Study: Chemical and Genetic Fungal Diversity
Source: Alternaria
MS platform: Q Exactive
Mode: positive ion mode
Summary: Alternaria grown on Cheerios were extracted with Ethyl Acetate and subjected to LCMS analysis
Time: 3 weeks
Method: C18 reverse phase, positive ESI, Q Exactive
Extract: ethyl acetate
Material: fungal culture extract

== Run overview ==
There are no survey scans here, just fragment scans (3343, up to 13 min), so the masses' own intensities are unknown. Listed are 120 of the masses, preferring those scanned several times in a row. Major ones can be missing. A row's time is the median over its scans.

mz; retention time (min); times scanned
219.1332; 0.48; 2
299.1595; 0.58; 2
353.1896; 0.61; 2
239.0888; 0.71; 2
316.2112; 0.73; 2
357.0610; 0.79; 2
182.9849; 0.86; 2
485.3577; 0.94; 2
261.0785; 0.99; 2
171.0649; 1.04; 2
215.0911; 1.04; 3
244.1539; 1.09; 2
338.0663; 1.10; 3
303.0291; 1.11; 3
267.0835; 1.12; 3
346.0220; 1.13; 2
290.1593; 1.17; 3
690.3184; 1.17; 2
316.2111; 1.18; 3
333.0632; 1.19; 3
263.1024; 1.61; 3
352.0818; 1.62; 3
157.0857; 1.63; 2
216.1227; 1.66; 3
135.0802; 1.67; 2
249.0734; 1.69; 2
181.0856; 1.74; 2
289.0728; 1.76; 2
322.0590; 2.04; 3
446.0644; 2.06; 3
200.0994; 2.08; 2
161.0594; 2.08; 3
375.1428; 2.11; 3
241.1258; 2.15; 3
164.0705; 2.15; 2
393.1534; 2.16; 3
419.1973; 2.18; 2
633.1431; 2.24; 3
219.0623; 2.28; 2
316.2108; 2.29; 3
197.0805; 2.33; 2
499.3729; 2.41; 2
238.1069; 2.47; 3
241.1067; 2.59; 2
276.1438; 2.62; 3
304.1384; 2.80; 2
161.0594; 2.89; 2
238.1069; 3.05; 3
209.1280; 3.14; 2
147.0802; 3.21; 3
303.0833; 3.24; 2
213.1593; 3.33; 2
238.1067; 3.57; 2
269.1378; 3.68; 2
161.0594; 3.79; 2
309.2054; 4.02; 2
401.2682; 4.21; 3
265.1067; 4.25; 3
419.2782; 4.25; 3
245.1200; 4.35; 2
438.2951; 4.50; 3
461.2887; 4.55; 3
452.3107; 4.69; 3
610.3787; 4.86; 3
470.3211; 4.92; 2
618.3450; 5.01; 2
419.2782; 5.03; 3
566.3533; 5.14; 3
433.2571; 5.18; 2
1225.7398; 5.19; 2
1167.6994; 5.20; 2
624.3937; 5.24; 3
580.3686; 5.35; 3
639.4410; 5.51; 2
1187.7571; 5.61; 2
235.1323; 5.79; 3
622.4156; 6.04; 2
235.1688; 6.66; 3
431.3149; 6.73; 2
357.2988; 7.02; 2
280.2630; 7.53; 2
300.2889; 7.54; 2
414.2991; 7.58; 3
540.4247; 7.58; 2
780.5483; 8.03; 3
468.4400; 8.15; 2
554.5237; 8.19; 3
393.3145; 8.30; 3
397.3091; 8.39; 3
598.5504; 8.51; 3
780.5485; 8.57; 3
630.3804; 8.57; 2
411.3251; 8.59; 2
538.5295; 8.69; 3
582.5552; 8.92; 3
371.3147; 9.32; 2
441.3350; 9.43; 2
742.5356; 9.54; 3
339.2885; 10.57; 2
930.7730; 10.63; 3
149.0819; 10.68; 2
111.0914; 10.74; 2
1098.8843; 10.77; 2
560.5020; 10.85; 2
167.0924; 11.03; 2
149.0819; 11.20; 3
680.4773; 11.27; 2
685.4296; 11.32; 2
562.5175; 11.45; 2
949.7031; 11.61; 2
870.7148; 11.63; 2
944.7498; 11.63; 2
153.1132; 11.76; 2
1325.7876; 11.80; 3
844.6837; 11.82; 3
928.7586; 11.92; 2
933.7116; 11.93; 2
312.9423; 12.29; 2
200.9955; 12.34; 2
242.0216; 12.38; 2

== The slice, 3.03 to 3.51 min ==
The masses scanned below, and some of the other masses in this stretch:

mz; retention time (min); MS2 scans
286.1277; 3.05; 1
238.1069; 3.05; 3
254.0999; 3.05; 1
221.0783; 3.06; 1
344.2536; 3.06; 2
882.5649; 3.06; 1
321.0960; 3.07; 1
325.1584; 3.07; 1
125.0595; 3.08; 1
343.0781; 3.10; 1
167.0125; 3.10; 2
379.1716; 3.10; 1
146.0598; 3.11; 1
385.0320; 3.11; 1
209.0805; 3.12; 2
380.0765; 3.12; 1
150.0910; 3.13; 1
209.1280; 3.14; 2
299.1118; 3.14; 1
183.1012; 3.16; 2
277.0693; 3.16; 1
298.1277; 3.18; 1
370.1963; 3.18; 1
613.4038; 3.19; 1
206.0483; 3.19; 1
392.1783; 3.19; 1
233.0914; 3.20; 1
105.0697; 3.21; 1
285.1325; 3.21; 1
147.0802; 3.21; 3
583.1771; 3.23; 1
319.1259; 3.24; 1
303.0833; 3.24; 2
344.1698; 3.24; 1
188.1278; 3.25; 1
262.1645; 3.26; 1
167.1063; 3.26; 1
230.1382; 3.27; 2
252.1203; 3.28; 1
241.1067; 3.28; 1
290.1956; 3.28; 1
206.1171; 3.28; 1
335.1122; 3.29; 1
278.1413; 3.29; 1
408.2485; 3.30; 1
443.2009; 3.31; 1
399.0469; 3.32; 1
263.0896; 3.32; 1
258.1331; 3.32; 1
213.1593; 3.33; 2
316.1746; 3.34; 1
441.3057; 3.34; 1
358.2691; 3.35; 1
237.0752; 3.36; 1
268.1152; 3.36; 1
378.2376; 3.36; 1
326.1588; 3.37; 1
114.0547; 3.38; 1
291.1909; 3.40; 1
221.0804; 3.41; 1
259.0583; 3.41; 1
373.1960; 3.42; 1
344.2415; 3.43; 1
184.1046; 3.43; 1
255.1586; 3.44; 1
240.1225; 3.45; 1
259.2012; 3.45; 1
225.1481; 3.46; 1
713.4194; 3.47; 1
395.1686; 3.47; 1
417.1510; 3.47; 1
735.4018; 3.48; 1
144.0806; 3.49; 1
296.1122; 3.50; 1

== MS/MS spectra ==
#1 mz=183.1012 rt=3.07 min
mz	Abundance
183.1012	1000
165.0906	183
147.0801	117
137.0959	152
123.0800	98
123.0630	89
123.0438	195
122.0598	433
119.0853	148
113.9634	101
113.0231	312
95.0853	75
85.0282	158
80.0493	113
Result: Likely formula C10H14O3 ([M+H]+, ion C10H15O3+).
Fragment ions:
85.0282 C4H5O2+ (C6H10O lost)
95.0853 C7H11+ (C3H4O3 lost)
113.0231 C5H5O3+ (C5H10 lost)
119.0853 C9H11+ (CH2O2 + H2O lost)
123.0438 C7H7O2+ (C3H8O lost)
123.0800 C8H11O+ (C2H4O2 lost)
137.0959 C9H13O+ (CH2O2 lost)
147.0801 C10H11O+ (2 H2O lost)
165.0906 C10H13O2+ (H2O lost)
183.1012 C10H15O3+ (precursor)

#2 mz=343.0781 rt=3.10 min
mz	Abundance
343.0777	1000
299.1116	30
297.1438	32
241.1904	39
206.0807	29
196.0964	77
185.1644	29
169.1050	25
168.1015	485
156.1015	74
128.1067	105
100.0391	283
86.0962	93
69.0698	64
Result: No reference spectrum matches. No formula scored well. Low-mass fragments fit 156.1015 C8H14NO2+, 128.1067 C7H14NO+, 100.0391 C4H6NO2+, 86.0962 C5H12N+, 69.0698 C5H9+. Possible markers: 86.0962 (leucine or isoleucine immonium).

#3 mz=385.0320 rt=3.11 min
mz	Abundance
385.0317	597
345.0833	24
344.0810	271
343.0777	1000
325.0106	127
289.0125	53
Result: Ion formula probably C14H16Cl2N2NaO5+. This ion alone may not settle the call. Much of the strong signal is not assigned to this ion.

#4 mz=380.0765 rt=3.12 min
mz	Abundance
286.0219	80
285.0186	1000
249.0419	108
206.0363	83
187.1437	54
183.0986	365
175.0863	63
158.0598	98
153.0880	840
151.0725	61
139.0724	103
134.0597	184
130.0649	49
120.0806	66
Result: Likely formula C14H16Cl2N2O5 ([M+NH4]+, ion C14H20Cl2N3O5+).

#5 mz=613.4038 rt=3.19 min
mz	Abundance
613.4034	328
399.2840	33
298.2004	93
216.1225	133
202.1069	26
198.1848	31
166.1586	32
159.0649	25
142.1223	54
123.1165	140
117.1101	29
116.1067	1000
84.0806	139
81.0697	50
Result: Likely formula C32H56N2O9 ([M+H]+, ion C32H57N2O9+).
Fragment ions:
81.0697 C6H9+
84.0806 C5H10N+
116.1067 C6H14NO+
123.1165 C9H15+
142.1223 C8H16NO+
216.1225 C10H18NO4+
298.2004 C16H28NO4+
613.4034 C32H57N2O9+ (precursor)

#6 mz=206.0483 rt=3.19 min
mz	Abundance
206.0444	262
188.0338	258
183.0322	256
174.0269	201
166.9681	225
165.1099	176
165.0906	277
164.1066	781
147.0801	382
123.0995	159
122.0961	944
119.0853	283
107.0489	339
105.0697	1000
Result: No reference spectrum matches. No formula scored well.

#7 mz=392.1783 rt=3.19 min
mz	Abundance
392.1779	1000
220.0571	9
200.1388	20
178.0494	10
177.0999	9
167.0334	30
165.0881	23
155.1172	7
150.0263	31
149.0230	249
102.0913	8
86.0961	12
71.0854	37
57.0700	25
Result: Likely formula C17H27N3O6 ([M+Na]+, ion C17H27N3NaO6+). This ion alone may not settle the call.
Fragment ions:
57.0700 C4H9+
71.0854 C5H11+
86.0961 C5H12N+
149.0230 C8H5O3+
165.0881 C8H14NaO2+
167.0334 C8H7O4+
200.1388 C9H18N3O2+ (C8H9NaO4 lost)
392.1779 C17H27N3NaO6+ (precursor)

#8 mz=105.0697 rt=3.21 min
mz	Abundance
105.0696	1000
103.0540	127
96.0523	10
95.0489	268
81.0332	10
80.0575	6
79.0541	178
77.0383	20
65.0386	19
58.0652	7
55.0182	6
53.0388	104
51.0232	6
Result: Composition C8H9+; not identified further.

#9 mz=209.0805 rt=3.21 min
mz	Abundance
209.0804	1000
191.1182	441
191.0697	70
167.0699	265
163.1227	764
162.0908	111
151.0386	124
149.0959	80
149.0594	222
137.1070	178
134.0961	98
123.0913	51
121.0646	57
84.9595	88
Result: Ion formula probably C11H13O4+.

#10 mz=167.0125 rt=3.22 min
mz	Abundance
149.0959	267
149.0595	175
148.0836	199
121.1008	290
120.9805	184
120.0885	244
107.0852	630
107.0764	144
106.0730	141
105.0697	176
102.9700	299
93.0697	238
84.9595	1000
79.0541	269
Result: Likely inorganic or metal-containing ion. A better scan would help confirm this.

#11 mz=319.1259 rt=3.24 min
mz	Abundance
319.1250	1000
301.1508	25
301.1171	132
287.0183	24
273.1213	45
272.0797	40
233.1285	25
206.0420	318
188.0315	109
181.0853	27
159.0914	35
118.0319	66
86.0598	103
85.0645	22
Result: Likely formula C14H20N2O5 ([M+Na]+, ion C14H20N2NaO5+). A better scan would help confirm this.
Fragment ions:
85.0645 C5H9O+
86.0598 C4H8NO+
159.0914 C10H11N2+ (C4H9NaO5 lost)
181.0853 C10H13O3+ (C4H7N2NaO2 lost)
188.0315 C8H7NNaO3+ (C6H13NO2 lost)
206.0420 C8H9NNaO4+ (C6H11NO lost)
233.1285 C13H17N2O2+ (CH3NaO3 lost)
273.1213 C13H18N2NaO3+ (CH2O2 lost)
319.1250 C14H20N2NaO5+ (precursor)

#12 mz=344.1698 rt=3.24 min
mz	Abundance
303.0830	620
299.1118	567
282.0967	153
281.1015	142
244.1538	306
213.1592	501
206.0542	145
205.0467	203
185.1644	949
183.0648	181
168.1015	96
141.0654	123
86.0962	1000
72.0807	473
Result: Likely formula C16H25NO7 ([M+H]+, ion C16H26NO7+). A better scan would help confirm this.
Fragment ions:
72.0807 C4H10N+
86.0962 C5H12N+
168.1015 C9H14NO2+ (C7H12O5 lost)
183.0648 C9H11O4+ (C7H15NO3 lost)
244.1538 C12H22NO4+ (C4H4O3 lost)
281.1015 C14H17O6+
282.0967 C13H16NO6+
299.1118 C14H19O7+ (C2H7N lost)

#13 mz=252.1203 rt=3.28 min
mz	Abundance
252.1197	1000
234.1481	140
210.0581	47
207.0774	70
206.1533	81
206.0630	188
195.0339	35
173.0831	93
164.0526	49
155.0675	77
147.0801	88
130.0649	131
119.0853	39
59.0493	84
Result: Ion formula probably C11H19NNaO4+. This ion alone may not settle the call.

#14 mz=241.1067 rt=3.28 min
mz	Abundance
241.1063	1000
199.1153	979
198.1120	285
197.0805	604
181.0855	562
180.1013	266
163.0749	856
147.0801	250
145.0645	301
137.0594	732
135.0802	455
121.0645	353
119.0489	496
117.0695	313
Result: Likely formula C12H16O5 ([M+H]+, ion C12H17O5+).
Fragment ions:
117.0695 C9H9+ (C3H8O5 lost)
119.0489 C8H7O+ (C4H10O4 lost)
121.0645 C8H9O+ (C4H8O4 lost)
135.0802 C9H11O+ (C3H6O4 lost)
137.0594 C8H9O2+ (C4H8O3 lost)
145.0645 C10H9O+
147.0801 C10H11O+ (C2H6O4 lost)
163.0749 C10H11O2+ (C2H6O3 lost)
181.0855 C10H13O3+ (C2H4O2 lost)
197.0805 C10H13O4+ (C2H4O lost)
241.1063 C12H17O5+ (precursor)

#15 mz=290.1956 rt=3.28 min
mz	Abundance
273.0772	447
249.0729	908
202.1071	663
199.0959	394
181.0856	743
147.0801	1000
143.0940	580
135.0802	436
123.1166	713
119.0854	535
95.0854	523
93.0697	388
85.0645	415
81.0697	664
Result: Ion formula probably C14H28NO5+. A better scan would help confirm this.
Fragment ions:
81.0697 C6H9+
85.0645 C5H9O+
93.0697 C7H9+
95.0854 C7H11+ (C7H17NO5 lost)
119.0854 C9H11+
123.1166 C9H15+ (C5H13NO5 lost)
135.0802 C9H11O+
147.0801 C10H11O+
202.1071 C9H16NO4+ (C5H12O lost)

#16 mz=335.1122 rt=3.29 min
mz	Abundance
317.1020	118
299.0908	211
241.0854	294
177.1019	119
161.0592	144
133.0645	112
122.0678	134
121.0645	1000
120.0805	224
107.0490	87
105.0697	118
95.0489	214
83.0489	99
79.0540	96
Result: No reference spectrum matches. Candidate ion formulas, none certain: C9H25N2O7P2+ 0.20. Neutral losses: H2O to 317.1020, 2 H2O to 299.0908. Low-mass fragments fit 121.0645 C8H9O+, 120.0805 C8H10N+, 107.0490 C7H7O+, 105.0697 C8H9+, 95.0489 C6H7O+, 83.0489 C5H7O+, 79.0540 C6H7+. Possible markers: 120.0805 (phenylalanine immonium).

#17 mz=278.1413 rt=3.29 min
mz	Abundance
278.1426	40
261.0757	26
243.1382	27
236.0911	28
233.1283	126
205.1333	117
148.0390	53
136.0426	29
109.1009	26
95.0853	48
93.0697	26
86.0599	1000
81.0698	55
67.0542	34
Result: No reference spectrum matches. Candidate ion formulas, none certain: C12H24NO4S+ 0.20. Low-mass fragments fit 86.0599 C4H8NO+, 81.0698 C6H9+.

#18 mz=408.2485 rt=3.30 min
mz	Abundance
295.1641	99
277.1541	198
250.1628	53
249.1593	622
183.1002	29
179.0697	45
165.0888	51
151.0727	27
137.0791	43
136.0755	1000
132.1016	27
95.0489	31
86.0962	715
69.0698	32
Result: Tentatively Tyr-Leu-Ile, CCC(C)C(NC(=O)C(CC(C)C)NC(=O)C(N)Cc1ccc(O)cc1)C(=O)O or a related isomer (C21H33N3O5, [M+H]+).
Fragment ions:
86.0962 C5H12N+
136.0755 C8H10NO+
179.0697 C10H11O3+
249.1593 C14H21N2O2+ (C7H13NO3 lost)
277.1541 C15H21N2O3+ (C6H13NO2 lost)
295.1641 C15H23N2O4+ (C6H11NO lost)
Possible structures for C21H33N3O5 [M+H]+ (probability):
0.04 Tyr-Leu-Leu, CC(C)CC(NC(=O)C(CC(C)C)NC(=O)C(N)Cc1ccc(O)cc1)C(=O)O
0.04 Tyr-Leu-Ile, CCC(C)C(NC(=O)C(CC(C)C)NC(=O)C(N)Cc1ccc(O)cc1)C(=O)O
0.03 Neurotensin 11-13, CCC(C)C(NC(=O)C(N)Cc1ccc(O)cc1)C(=O)NC(CC(C)C)C(=O)O
0.03 Leu-Tyr-Ile, CCC(C)C(NC(=O)C(Cc1ccc(O)cc1)NC(=O)C(N)CC(C)C)C(=O)O
0.86 none of these

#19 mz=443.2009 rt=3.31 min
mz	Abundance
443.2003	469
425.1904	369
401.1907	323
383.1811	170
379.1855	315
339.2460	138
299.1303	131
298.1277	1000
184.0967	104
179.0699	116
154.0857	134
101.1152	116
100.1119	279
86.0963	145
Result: Likely formula C20H30N2O9 ([M+H]+, ion C20H31N2O9+).
Fragment ions:
86.0963 C5H12N+
100.1119 C6H14N+
154.0857 C8H12NO2+
179.0699 C10H11O3+
184.0967 C9H14NO3+
298.1277 C14H20NO6+ (C6H11NO3 lost)
379.1855 C19H27N2O6+ (CH2O2 + H2O lost)
383.1811 C18H27N2O7+ (C2H4O2 lost)
401.1907 C18H29N2O8+ (C2H2O lost)
425.1904 C20H29N2O8+ (H2O lost)
443.2003 C20H31N2O9+ (precursor)

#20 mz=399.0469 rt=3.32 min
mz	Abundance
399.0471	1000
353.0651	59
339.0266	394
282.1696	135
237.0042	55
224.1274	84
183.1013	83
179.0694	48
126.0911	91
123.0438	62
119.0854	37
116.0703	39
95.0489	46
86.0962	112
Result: Ion formula probably C15H18Cl2N2NaO5+. This ion alone may not settle the call.
Fragment ions:
86.0962 C5H12N+
95.0489 C6H7O+
116.0703 C5H10NO2+
119.0854 C9H11+
123.0438 C7H7O2+
126.0911 C7H12NO+
179.0694 C10H11O3+
183.1013 C10H15O3+
224.1274 C12H18NO3+ (C3Cl2NNaO2 lost)
339.0266 C13H14Cl2N2NaO3+ (C2H4O2 lost)
399.0471 C15H18Cl2N2NaO5+ (precursor)

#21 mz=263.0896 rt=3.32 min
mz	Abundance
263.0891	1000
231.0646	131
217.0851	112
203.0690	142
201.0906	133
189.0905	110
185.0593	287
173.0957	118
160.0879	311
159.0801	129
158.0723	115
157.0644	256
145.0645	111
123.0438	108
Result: Elutes with scan 14, and together they fit one molecule, C12H16O5, as [M+H]+ there and [M+Na]+ here. Going by this scan only: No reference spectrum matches. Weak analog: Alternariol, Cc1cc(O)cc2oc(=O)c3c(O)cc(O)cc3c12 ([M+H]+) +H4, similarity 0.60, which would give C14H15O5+. No formula scored well. Neutral losses: CH4O to 231.0646, CH2O2 to 217.0851, C2H4O2 to 203.0690, C2H2O3 to 189.0905. Low-mass fragments fit 123.0438 C7H7O2+.

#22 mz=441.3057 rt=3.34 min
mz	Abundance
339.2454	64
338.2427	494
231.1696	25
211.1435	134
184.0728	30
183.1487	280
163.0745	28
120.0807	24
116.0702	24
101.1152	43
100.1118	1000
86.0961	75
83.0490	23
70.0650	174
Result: Ion formula probably C22H41N4O5+.
Fragment ions:
70.0650 C4H8N+
86.0961 C5H12N+
100.1118 C6H14N+
183.1487 C10H19N2O+
211.1435 C11H19N2O2+
338.2427 C18H32N3O3+ (C4H9NO2 lost)

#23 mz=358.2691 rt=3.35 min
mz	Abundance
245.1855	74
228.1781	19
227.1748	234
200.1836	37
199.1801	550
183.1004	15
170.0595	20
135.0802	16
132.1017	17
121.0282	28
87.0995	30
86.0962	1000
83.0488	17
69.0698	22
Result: Likely formula C18H35N3O4 ([M+H]+, ion C18H36N3O4+).
Fragment ions:
86.0962 C5H12N+
199.1801 C11H23N2O+ (C7H13NO3 lost)
227.1748 C12H23N2O2+ (C6H13NO2 lost)
245.1855 C12H25N2O3+ (C6H11NO lost)
Possible structures for C18H35N3O4 [M+H]+ (probability):
0.15 Leu-leu-leu, CC(C)CC(N)C(=O)NC(CC(C)C)C(=O)NC(CC(C)C)C(=O)O
0.04 Ile-Ile-Ile, CCC(C)C(N)C(=O)NC(C(=O)NC(C(=O)O)C(C)CC)C(C)CC
0.81 none of these

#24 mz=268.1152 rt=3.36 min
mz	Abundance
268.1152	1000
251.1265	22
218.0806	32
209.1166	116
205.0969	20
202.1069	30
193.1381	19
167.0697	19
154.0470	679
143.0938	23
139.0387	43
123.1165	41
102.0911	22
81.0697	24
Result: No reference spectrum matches. No formula scored well.

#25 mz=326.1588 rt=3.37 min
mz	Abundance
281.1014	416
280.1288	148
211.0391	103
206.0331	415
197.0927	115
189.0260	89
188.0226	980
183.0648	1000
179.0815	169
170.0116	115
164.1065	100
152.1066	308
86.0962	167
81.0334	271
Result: Ion formula probably C16H24NO6+. A better scan would help confirm this.
Fragment ions:
81.0334 C5H5O+
152.1066 C9H14NO+ (C7H10O5 lost)
164.1065 C10H14NO+ (C6H10O5 lost)
183.0648 C9H11O4+ (C7H13NO2 lost)
281.1014 C14H17O6+ (C2H7N lost)

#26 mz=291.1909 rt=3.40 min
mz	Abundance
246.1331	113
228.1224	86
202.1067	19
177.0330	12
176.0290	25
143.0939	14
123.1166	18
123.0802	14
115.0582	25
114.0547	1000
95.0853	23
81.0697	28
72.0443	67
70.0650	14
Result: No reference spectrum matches. Candidate ion formulas, none certain: C13H27N2O5+ 0.80. If right, neutral C13H26N2O5, [M+H]+. Under C13H27N2O5+: fragment formulas: 246.1331 C11H20NO5+, 228.1224 C11H18NO4+, 114.0547 C5H8NO2+, 72.0443 C3H6NO+. Neutral losses: C2H7N to 246.1331.

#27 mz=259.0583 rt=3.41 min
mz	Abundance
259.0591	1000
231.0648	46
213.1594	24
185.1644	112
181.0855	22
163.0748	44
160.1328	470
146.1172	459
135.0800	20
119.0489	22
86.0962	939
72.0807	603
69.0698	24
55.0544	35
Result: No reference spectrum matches. No formula scored well. Low-mass fragments fit 72.0807 C4H10N+.

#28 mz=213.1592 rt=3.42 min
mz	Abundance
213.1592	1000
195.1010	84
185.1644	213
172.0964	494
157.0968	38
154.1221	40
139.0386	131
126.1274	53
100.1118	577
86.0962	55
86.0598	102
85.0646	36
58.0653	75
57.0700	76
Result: Likely formula C11H20N2O2 ([M+H]+, ion C11H21N2O2+).
Fragment ions:
57.0700 C4H9+ (C7H12N2O2 lost)
58.0653 C3H8N+ (C8H13NO2 lost)
85.0646 C5H9O+ (C6H12N2O lost)
86.0598 C4H8NO+ (C7H13NO lost)
86.0962 C5H12N+ (C6H9NO2 lost)
100.1118 C6H14N+ (C5H7NO2 lost)
126.1274 C8H16N+ (C3H5NO2 lost)
154.1221 C9H16NO+ (C2H5NO lost)
157.0968 C7H13N2O2+ (C4H8 lost)
185.1644 C10H21N2O+ (CO lost)
213.1592 C11H21N2O2+ (precursor)

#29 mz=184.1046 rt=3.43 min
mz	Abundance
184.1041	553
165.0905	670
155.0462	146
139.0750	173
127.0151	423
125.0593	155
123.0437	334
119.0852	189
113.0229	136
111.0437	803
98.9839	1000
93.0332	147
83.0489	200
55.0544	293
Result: Composition C10H15O3+; not identified further. The selected precursor is its M+1 isotope peak.

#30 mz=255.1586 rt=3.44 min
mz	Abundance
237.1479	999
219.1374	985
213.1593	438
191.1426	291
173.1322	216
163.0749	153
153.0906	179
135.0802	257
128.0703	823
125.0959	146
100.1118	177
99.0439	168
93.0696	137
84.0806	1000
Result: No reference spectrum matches. No formula scored well. Neutral losses: H2O to 237.1479, 2 H2O to 219.1374, CH2O2 + H2O to 191.1426. Low-mass fragments fit 135.0802 C9H11O+, 125.0959 C8H13O+, 100.1118 C6H14N+, 99.0439 C5H7O2+, 93.0696 C7H9+, 84.0806 C5H10N+. Possible markers: 84.0806 (lysine or pipecolate immonium).

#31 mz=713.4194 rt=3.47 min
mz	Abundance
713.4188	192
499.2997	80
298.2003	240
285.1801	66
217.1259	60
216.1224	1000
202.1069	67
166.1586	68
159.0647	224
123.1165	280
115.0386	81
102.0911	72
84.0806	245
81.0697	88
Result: Ion formula probably C36H61N2O12+.
Fragment ions:
81.0697 C6H9+
84.0806 C5H10N+
102.0911 C5H12NO+
115.0386 C5H7O3+
123.1165 C9H15+
159.0647 C7H11O4+
166.1586 C11H20N+
202.1069 C9H16NO4+
216.1224 C10H18NO4+
285.1801 C14H25N2O4+
298.2003 C16H28NO4+
499.2997 C25H43N2O8+
713.4188 C36H61N2O12+ (precursor)

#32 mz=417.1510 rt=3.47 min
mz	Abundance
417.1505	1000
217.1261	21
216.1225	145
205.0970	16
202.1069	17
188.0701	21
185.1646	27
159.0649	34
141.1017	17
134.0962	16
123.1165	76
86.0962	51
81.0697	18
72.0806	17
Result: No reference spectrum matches. Candidate ion formulas, none certain: C18H21N6O6+ 0.22. Low-mass fragments fit 159.0649 C7H11O4+, 141.1017 C7H13N2O+, 134.0962 C9H12N+, 123.1165 C9H15+, 86.0962 C5H12N+, 81.0697 C6H9+, 72.0806 C4H10N+. Possible markers: 86.0962 (leucine or isoleucine immonium).

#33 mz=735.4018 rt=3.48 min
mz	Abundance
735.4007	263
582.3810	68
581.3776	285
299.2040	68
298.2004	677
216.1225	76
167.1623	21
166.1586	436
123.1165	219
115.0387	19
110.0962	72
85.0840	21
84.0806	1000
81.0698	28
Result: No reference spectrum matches. No formula scored well. Low-mass fragments fit 166.1586 C11H20N+, 123.1165 C9H15+, 110.0962 C7H12N+, 84.0806 C5H10N+. Possible markers: 84.0806 (lysine or pipecolate immonium).

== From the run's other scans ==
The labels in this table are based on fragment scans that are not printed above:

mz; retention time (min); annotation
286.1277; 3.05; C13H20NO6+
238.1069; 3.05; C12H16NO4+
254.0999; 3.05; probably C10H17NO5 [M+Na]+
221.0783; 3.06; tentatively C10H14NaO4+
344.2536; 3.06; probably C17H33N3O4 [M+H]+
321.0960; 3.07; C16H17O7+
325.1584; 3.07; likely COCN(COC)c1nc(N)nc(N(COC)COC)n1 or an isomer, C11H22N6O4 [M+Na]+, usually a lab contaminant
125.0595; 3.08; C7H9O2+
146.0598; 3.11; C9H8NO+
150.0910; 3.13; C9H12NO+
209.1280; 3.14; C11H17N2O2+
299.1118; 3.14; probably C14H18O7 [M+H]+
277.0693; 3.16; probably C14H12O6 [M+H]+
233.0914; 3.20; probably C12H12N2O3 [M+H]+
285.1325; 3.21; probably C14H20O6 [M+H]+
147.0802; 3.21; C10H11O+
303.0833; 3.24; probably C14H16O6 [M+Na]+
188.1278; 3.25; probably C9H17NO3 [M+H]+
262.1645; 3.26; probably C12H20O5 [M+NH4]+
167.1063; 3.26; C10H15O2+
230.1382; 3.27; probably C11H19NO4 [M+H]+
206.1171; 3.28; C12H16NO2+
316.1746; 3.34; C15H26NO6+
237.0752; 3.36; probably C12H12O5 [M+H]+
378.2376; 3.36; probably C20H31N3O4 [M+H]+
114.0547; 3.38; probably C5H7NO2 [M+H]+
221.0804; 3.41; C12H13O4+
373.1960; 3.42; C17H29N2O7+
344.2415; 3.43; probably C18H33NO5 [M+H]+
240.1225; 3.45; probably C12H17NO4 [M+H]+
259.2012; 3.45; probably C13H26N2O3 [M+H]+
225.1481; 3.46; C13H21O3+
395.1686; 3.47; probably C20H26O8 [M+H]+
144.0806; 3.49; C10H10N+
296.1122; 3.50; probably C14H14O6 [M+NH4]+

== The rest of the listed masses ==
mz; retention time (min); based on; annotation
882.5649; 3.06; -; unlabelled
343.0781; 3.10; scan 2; unlabelled
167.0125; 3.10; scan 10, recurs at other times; probably an inorganic or metal-containing ion (perhaps background, or a peak's tail)
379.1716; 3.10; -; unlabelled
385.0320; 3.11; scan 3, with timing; probably [M+Na]+ of the molecule that gives 380.0765 (C14H16Cl2N2O5)
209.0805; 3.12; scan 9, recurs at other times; tentatively C11H13O4+ (perhaps background, or a peak's tail)
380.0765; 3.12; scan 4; probably C14H16Cl2N2O5 [M+NH4]+
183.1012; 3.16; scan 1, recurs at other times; probably C10H14O3 [M+H]+ (perhaps background, or a peak's tail)
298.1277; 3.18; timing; probably [M+NH4]+ of the molecule that gives 303.0833 (C14H16O6)
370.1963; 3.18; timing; probably [M+H]+ of the molecule that gives 392.1783 (C17H27N3O6)
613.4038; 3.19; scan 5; probably C32H56N2O9 [M+H]+
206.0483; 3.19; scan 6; unlabelled
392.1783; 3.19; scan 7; probably C17H27N3O6 [M+Na]+
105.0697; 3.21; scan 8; probably C8H9+
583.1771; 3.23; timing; probably [2M+Na]+ of the molecule that gives 303.0833 (C14H16O6)
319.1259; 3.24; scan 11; probably C14H20N2O5 [M+Na]+
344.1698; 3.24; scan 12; probably C16H25NO7 [M+H]+
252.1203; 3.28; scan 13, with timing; probably [M+Na]+ of the molecule that gives 230.1382 (C11H19NO4)
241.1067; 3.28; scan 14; probably C12H16O5 [M+H]+
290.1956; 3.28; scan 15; tentatively C14H28NO5+
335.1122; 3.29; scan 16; unlabelled
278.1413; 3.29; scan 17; unlabelled
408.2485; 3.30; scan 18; tentatively Tyr-Leu-Ile or an isomer, C21H33N3O5 [M+H]+
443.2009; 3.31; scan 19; probably C20H30N2O9 [M+H]+
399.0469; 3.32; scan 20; tentatively C15H18Cl2N2NaO5+
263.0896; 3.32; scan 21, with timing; probably [M+Na]+ of the molecule that gives 241.1067 (C12H16O5)
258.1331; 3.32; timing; probably [M+NH4]+ of the molecule that gives 241.1067 (C12H16O5)
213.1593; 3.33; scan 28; probably C11H20N2O2 [M+H]+
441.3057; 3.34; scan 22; tentatively C22H41N4O5+
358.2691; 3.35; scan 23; probably C18H35N3O4 [M+H]+
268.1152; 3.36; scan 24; unlabelled
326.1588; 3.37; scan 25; tentatively C16H24NO6+
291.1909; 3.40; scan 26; unlabelled
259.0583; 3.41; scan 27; unlabelled
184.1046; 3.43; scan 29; perhaps an isotope peak of C10H15O3+
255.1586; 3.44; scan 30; unlabelled
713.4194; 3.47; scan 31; tentatively C36H61N2O12+
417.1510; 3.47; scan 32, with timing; probably [M+Na]+ of the molecule that gives 395.1686 (C20H26O8)
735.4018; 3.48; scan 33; unlabelled

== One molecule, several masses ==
- At 3.12 min, 2 masses probably come from one molecule, C14H16Cl2N2O5: 380.0765 [M+NH4]+ and 385.0320 [M+Na]+.
- At 3.19 min, 2 masses probably come from one molecule, C17H27N3O6: 392.1783 [M+Na]+ and 370.1963 [M+H]+.
- At 3.24 min, 3 masses probably come from one molecule, C14H16O6: 303.0833 [M+Na]+, 298.1277 [M+NH4]+ and 583.1771 [2M+Na]+.
- At 3.27 min, 2 masses probably come from one molecule, C11H19NO4: 230.1382 [M+H]+ and 252.1203 [M+Na]+.
- At 3.28 min, 3 masses probably come from one molecule, C12H16O5: 241.1067 [M+H]+, 263.0896 [M+Na]+ and 258.1331 [M+NH4]+.
- At 3.47 min, 2 masses probably come from one molecule, C20H26O8: 395.1686 [M+H]+ and 417.1510 [M+Na]+.